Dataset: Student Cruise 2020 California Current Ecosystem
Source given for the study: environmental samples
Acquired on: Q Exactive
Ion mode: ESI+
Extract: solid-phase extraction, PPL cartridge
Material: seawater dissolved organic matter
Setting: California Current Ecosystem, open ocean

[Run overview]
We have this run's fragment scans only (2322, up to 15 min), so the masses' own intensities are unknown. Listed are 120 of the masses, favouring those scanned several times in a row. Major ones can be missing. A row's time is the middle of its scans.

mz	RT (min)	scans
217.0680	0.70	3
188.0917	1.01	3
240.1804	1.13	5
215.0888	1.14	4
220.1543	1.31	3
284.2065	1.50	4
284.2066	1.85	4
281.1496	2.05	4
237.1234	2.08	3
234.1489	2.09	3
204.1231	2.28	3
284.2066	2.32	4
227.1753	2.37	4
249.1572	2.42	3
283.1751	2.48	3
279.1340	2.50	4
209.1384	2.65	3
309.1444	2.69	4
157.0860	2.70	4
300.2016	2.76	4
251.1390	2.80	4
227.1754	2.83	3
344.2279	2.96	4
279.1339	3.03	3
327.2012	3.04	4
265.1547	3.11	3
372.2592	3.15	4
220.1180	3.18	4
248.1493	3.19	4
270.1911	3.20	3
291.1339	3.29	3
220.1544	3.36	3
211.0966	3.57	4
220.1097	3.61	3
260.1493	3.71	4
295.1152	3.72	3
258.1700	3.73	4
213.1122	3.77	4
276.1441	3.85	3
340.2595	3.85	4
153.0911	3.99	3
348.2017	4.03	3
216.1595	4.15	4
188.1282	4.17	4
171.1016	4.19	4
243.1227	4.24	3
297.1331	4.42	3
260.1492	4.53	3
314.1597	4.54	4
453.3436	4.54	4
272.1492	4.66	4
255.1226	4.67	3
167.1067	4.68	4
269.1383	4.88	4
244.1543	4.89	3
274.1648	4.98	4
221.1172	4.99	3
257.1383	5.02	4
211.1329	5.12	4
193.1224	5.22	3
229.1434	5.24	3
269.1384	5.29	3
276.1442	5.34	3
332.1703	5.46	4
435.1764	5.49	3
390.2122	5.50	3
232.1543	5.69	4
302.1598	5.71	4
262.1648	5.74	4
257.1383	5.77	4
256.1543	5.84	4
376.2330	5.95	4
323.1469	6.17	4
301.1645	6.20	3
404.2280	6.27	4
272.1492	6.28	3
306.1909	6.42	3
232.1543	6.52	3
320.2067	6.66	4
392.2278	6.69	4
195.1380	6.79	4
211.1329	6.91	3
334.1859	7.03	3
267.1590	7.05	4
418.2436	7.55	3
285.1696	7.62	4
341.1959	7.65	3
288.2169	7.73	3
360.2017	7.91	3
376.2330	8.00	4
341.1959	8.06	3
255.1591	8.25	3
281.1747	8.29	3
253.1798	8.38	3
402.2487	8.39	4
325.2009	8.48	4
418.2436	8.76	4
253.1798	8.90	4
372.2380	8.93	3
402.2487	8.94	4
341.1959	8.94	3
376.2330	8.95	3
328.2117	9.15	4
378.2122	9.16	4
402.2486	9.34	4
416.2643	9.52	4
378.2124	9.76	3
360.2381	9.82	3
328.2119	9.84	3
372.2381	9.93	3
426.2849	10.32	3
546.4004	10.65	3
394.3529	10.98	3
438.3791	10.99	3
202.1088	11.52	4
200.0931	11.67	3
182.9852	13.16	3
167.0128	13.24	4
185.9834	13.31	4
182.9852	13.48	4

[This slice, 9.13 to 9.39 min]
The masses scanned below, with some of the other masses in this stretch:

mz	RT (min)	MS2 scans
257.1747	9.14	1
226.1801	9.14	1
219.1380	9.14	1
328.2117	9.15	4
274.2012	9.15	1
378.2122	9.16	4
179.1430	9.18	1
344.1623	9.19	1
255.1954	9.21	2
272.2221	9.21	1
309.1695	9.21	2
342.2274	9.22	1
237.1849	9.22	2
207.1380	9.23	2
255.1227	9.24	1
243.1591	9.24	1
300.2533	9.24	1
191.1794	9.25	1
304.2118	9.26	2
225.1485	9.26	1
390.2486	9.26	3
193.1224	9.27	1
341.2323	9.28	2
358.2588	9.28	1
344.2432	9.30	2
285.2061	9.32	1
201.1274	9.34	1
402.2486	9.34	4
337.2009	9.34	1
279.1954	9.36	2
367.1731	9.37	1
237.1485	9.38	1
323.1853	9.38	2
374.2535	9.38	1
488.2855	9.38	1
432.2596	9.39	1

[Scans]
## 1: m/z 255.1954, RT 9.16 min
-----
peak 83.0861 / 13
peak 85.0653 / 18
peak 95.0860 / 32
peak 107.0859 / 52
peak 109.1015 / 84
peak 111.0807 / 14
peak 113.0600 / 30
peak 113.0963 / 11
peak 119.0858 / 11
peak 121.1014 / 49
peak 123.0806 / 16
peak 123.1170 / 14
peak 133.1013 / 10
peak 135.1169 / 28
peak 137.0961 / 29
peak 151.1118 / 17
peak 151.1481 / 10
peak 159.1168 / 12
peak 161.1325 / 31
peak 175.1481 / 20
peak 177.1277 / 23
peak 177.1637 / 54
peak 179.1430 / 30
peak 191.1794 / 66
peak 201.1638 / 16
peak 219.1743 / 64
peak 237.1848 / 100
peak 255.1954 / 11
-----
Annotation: Composition C15H27O3+; not identified further. Estimated probability 1.00.

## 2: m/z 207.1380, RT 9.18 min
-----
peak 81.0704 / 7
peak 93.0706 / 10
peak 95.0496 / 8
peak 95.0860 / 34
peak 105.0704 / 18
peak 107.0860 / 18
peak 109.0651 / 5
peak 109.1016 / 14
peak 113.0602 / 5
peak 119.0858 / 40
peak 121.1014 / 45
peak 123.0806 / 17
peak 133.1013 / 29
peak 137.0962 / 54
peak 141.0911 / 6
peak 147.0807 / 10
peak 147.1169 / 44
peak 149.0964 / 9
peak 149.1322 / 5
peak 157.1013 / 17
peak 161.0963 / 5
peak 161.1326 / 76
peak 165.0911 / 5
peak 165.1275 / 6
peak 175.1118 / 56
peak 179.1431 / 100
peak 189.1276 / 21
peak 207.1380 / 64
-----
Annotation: Peaks explained: 179.1431 C12H19O+, 175.1118 C12H15O+, 161.1326 C12H17+. Composition C13H19O2+; not identified further. Estimated probability 1.00.

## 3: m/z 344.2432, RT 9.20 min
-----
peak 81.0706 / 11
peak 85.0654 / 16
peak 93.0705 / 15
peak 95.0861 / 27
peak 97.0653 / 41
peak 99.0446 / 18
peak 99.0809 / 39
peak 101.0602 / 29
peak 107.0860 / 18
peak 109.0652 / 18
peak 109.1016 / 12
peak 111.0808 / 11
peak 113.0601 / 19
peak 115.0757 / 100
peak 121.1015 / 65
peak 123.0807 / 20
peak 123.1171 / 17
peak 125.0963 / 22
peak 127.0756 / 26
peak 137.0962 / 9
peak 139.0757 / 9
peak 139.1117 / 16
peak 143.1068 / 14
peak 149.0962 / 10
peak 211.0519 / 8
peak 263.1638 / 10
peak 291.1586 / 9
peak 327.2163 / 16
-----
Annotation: Composition C18H34NO5+; not identified further. Estimated probability 1.00.

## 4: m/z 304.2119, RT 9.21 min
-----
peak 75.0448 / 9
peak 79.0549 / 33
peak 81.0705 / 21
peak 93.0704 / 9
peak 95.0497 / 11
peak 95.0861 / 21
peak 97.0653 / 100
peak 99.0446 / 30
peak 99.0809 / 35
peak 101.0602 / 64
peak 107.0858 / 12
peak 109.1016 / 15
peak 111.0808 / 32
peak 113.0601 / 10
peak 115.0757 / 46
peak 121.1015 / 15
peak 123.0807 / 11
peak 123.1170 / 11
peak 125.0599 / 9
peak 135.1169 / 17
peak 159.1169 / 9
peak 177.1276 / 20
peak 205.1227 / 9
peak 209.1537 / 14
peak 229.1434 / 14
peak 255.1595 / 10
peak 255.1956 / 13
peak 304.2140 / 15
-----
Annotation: Fragment formulas: 115.0757 C6H11O2+, 101.0602 C5H9O2+, 99.0809 C6H11O+, 97.0653 C6H9O+. Composition C15H30NO5+; not identified further. Estimated probability 0.99.

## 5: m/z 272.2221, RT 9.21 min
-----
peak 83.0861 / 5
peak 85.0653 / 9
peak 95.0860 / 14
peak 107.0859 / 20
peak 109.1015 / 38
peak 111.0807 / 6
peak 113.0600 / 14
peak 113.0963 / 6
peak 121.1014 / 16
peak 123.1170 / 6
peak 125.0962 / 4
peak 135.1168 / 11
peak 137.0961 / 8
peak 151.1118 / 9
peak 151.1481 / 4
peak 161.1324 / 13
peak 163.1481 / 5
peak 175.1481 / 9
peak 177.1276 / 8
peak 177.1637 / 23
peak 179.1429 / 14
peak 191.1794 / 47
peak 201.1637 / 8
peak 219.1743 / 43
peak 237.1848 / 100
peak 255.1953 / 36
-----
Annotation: Fragment formulas: 237.1848 C15H25O2+, 219.1743 C15H23O+, 191.1794 C14H23+, 109.1015 C8H13+. Ion C15H30NO3+, likely [M+NH4]+ of C15H26O3; structure open. Estimated probability 0.99.

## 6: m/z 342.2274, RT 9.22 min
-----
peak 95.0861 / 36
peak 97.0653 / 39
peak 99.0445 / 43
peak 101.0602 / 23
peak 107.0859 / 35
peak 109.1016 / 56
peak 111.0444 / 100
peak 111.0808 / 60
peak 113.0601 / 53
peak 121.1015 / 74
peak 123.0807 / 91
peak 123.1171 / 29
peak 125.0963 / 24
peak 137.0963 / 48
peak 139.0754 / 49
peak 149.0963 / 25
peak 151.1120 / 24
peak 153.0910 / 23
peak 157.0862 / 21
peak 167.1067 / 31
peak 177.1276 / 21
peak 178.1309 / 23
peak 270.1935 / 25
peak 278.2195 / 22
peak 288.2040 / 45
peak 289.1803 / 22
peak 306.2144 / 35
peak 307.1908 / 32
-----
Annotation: Tentative composition C18H32NO5+. Estimated probability 0.85.

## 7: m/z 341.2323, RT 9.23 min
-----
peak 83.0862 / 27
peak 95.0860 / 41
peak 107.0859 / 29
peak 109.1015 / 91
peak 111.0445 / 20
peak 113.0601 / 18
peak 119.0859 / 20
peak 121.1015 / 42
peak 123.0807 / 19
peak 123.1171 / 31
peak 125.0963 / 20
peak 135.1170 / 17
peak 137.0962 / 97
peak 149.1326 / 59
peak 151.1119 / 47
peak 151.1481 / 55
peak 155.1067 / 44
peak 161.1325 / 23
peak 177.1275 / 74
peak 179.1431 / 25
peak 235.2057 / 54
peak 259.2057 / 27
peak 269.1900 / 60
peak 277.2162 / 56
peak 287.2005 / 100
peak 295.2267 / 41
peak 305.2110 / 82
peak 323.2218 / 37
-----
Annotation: Ion C19H33O5+, likely [M+H]+ of C19H32O5; structure open. Estimated probability 0.81.

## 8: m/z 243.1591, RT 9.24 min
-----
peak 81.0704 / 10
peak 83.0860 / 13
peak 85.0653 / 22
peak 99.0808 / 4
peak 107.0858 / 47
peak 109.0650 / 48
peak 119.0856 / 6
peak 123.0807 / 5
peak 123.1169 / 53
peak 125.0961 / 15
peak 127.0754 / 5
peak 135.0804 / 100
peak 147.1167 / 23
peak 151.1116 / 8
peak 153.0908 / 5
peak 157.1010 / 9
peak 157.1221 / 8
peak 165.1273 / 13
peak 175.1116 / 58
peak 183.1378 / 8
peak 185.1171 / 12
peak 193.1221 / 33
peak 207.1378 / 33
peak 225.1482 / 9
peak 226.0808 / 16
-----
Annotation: Ion C13H23O4+, likely [M+H]+ of C13H22O4; structure open. Estimated probability 0.90.

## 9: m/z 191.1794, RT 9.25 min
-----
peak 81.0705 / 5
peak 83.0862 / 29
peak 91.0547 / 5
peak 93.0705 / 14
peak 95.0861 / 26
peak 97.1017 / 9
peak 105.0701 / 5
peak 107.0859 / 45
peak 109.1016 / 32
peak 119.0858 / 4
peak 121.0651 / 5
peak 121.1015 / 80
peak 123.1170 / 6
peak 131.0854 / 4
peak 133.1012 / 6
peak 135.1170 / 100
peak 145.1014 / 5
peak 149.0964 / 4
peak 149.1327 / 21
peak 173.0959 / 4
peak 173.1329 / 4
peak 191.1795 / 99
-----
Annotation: Composition C14H23+; not identified further. Estimated probability 1.00.

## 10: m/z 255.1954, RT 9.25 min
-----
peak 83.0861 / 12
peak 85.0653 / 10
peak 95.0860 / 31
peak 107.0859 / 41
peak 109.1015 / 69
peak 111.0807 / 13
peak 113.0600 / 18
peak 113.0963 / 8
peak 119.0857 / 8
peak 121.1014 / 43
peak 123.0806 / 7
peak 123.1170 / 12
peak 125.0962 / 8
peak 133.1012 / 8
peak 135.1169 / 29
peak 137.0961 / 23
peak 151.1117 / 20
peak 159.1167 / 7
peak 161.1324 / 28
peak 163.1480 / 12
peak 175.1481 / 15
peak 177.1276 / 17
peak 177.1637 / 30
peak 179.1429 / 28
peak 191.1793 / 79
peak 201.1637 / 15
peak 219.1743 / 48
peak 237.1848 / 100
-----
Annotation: Appears at about the same time as scan 5, and the two masses fit one molecule, C15H26O3, as [M+NH4]+ there and [M+H]+ here. So this ion is probably C15H27O3+.

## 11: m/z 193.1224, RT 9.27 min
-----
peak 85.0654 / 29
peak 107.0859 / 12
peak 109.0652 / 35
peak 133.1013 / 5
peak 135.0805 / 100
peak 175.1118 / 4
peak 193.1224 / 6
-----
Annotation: Peaks explained: 135.0805 C9H11O+, 109.0652 C7H9O+, 107.0859 C8H11+, 85.0654 C5H9O+. Composition C12H17O2+; not identified further. Estimated probability 1.00.

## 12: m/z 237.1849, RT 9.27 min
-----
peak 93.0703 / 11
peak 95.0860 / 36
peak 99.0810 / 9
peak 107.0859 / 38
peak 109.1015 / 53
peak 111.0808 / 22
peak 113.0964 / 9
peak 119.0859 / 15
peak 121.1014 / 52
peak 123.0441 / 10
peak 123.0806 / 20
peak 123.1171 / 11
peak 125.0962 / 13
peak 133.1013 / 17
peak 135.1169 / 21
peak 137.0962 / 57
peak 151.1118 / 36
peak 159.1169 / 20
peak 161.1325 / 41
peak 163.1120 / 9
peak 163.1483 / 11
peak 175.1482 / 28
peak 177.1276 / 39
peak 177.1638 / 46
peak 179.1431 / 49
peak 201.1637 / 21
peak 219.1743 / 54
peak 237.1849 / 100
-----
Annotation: Appears at about the same time as scan 5, and together they fit one molecule, C15H26O3, as [M+NH4]+ there and [M+H-H2O]+ here. So this ion is probably C15H25O2+.

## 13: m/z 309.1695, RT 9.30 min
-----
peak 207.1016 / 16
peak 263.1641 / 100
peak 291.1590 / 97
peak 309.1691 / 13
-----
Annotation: Peaks explained: 263.1641 C16H23O3+, 207.1016 C12H15O3+. Ion C17H25O5+, likely [M+H]+ of C17H24O5; structure open. Estimated probability 0.94.

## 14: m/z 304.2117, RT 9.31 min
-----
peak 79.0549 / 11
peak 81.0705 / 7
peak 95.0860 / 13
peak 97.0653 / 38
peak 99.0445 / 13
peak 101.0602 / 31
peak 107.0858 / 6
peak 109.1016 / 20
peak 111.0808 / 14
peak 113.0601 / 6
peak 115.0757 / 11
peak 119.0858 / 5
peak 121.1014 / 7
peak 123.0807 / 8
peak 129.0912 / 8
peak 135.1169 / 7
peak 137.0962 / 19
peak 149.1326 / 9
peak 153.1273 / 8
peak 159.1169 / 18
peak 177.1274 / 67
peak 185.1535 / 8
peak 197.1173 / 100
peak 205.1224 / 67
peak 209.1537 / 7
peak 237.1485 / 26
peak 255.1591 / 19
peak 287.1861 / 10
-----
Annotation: Ion C15H30NO5+, likely [M+NH4]+ of C15H26O5; structure open. Estimated probability 0.96.

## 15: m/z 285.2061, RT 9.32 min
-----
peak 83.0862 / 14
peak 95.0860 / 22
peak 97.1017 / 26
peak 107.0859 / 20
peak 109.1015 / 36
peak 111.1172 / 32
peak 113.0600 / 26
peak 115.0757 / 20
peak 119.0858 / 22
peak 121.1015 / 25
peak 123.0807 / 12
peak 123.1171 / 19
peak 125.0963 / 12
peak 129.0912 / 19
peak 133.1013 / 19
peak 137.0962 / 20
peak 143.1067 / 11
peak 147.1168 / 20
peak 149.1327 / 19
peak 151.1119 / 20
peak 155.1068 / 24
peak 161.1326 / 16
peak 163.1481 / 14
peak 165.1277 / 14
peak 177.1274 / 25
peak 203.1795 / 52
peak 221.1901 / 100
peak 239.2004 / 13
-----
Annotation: Fragment formulas: 221.1901 C15H25O+, 203.1795 C15H23+, 113.0600 C6H9O2+, 111.1172 C8H15+, 109.1015 C8H13+, 97.1017 C7H13+. Composition C16H29O4+; not identified further. Estimated probability 0.99.

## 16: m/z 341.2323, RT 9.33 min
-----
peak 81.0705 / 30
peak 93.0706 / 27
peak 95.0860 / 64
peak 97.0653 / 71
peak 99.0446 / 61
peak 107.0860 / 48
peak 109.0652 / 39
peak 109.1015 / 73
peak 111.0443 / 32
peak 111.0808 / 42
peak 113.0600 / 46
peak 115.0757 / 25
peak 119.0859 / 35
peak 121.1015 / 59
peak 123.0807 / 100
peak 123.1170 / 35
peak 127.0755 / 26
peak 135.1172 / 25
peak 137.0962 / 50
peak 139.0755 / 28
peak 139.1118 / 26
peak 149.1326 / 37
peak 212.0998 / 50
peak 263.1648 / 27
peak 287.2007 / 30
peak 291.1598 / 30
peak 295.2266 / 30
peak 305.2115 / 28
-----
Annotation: Composition C19H33O5+; not identified further. Estimated probability 0.99.

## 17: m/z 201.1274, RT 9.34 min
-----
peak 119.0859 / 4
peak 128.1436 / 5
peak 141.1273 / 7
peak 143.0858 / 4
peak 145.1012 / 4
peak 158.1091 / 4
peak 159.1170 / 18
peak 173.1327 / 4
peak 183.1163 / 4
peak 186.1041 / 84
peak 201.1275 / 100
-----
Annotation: Composition C14H17O+; not identified further. Estimated probability 0.97.

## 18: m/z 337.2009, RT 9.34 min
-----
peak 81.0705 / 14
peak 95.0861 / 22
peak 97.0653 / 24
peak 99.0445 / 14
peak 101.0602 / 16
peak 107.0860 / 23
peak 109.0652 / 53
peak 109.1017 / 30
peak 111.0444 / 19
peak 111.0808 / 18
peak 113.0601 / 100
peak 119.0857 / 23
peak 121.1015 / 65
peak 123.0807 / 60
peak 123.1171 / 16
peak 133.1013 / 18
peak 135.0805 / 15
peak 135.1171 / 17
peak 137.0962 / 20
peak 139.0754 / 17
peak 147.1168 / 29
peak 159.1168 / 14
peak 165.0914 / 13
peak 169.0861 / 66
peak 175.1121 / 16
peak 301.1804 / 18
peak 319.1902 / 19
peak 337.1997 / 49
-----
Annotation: Composition C19H29O5+; not identified further. This ion alone may not settle the call. Estimated probability 0.98.

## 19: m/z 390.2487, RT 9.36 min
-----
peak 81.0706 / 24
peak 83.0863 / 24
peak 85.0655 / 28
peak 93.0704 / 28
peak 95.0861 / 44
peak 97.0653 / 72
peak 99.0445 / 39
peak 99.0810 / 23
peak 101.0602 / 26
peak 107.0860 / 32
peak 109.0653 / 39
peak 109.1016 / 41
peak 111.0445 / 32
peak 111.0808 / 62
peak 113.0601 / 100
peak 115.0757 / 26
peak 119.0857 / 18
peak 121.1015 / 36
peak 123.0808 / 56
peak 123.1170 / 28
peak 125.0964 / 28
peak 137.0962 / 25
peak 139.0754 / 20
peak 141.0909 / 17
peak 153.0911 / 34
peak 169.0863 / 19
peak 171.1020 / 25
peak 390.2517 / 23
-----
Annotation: Assigned ions: 113.0601 C6H9O2+, 111.0808 C7H11O+, 97.0653 C6H9O+. Ion C19H36NO7+, likely [M+NH4]+ of C19H32O7; structure open. Estimated probability 0.90.

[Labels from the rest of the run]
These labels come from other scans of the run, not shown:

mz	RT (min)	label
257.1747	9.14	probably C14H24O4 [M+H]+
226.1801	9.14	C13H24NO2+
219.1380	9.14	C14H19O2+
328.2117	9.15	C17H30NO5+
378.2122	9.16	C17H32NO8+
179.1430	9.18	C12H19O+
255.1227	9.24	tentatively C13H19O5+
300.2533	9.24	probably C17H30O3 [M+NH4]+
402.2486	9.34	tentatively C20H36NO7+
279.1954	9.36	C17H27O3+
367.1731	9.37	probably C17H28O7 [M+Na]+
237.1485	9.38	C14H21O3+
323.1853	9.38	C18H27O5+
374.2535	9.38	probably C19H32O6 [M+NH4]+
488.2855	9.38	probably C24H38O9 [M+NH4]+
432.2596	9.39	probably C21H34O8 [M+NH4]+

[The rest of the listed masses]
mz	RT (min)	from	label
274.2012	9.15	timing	probably [M+NH4]+ of the molecule that gives 257.1747 (C14H24O4)
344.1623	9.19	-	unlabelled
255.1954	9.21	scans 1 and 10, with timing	probably [M+H]+ of the molecule that gives 272.2221 (C15H26O3)
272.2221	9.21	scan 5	probably C15H26O3 [M+NH4]+
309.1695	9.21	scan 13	probably C17H24O5 [M+H]+
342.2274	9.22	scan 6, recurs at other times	tentatively C18H32NO5+ (perhaps background, or a peak's tail)
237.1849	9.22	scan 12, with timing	probably [M+H-H2O]+ of the molecule that gives 272.2221 (C15H26O3)
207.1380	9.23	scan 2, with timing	probably [M+H-2H2O]+ of the molecule that gives 243.1591 (C13H22O4)
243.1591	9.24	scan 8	probably C13H22O4 [M+H]+
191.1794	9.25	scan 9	C14H23+
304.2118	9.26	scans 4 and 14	probably C15H26O5 [M+NH4]+
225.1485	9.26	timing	probably [M+H-H2O]+ of the molecule that gives 243.1591 (C13H22O4)
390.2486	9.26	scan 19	probably C19H32O7 [M+NH4]+
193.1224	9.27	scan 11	C12H17O2+
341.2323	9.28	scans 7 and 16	probably C19H32O5 [M+H]+
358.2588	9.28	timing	probably [M+NH4]+ of the molecule that gives 341.2323 (C19H32O5)
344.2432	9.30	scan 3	C18H34NO5+
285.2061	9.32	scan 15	C16H29O4+
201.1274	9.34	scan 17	C14H17O+
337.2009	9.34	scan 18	probably C19H29O5+

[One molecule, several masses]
- At 9.14 min, 2 masses probably come from one molecule, C14H24O4: 257.1747 [M+H]+ and 274.2012 [M+NH4]+.
- At 9.21 min, 3 masses probably come from one molecule, C15H26O3: 272.2221 [M+NH4]+, 255.1954 [M+H]+ and 237.1849 [M+H-H2O]+.
- At 9.24 min, 3 masses probably come from one molecule, C13H22O4: 243.1591 [M+H]+, 225.1485 [M+H-H2O]+ and 207.1380 [M+H-2H2O]+.
- At 9.28 min, 2 masses probably come from one molecule, C19H32O5: 341.2323 [M+H]+ and 358.2588 [M+NH4]+.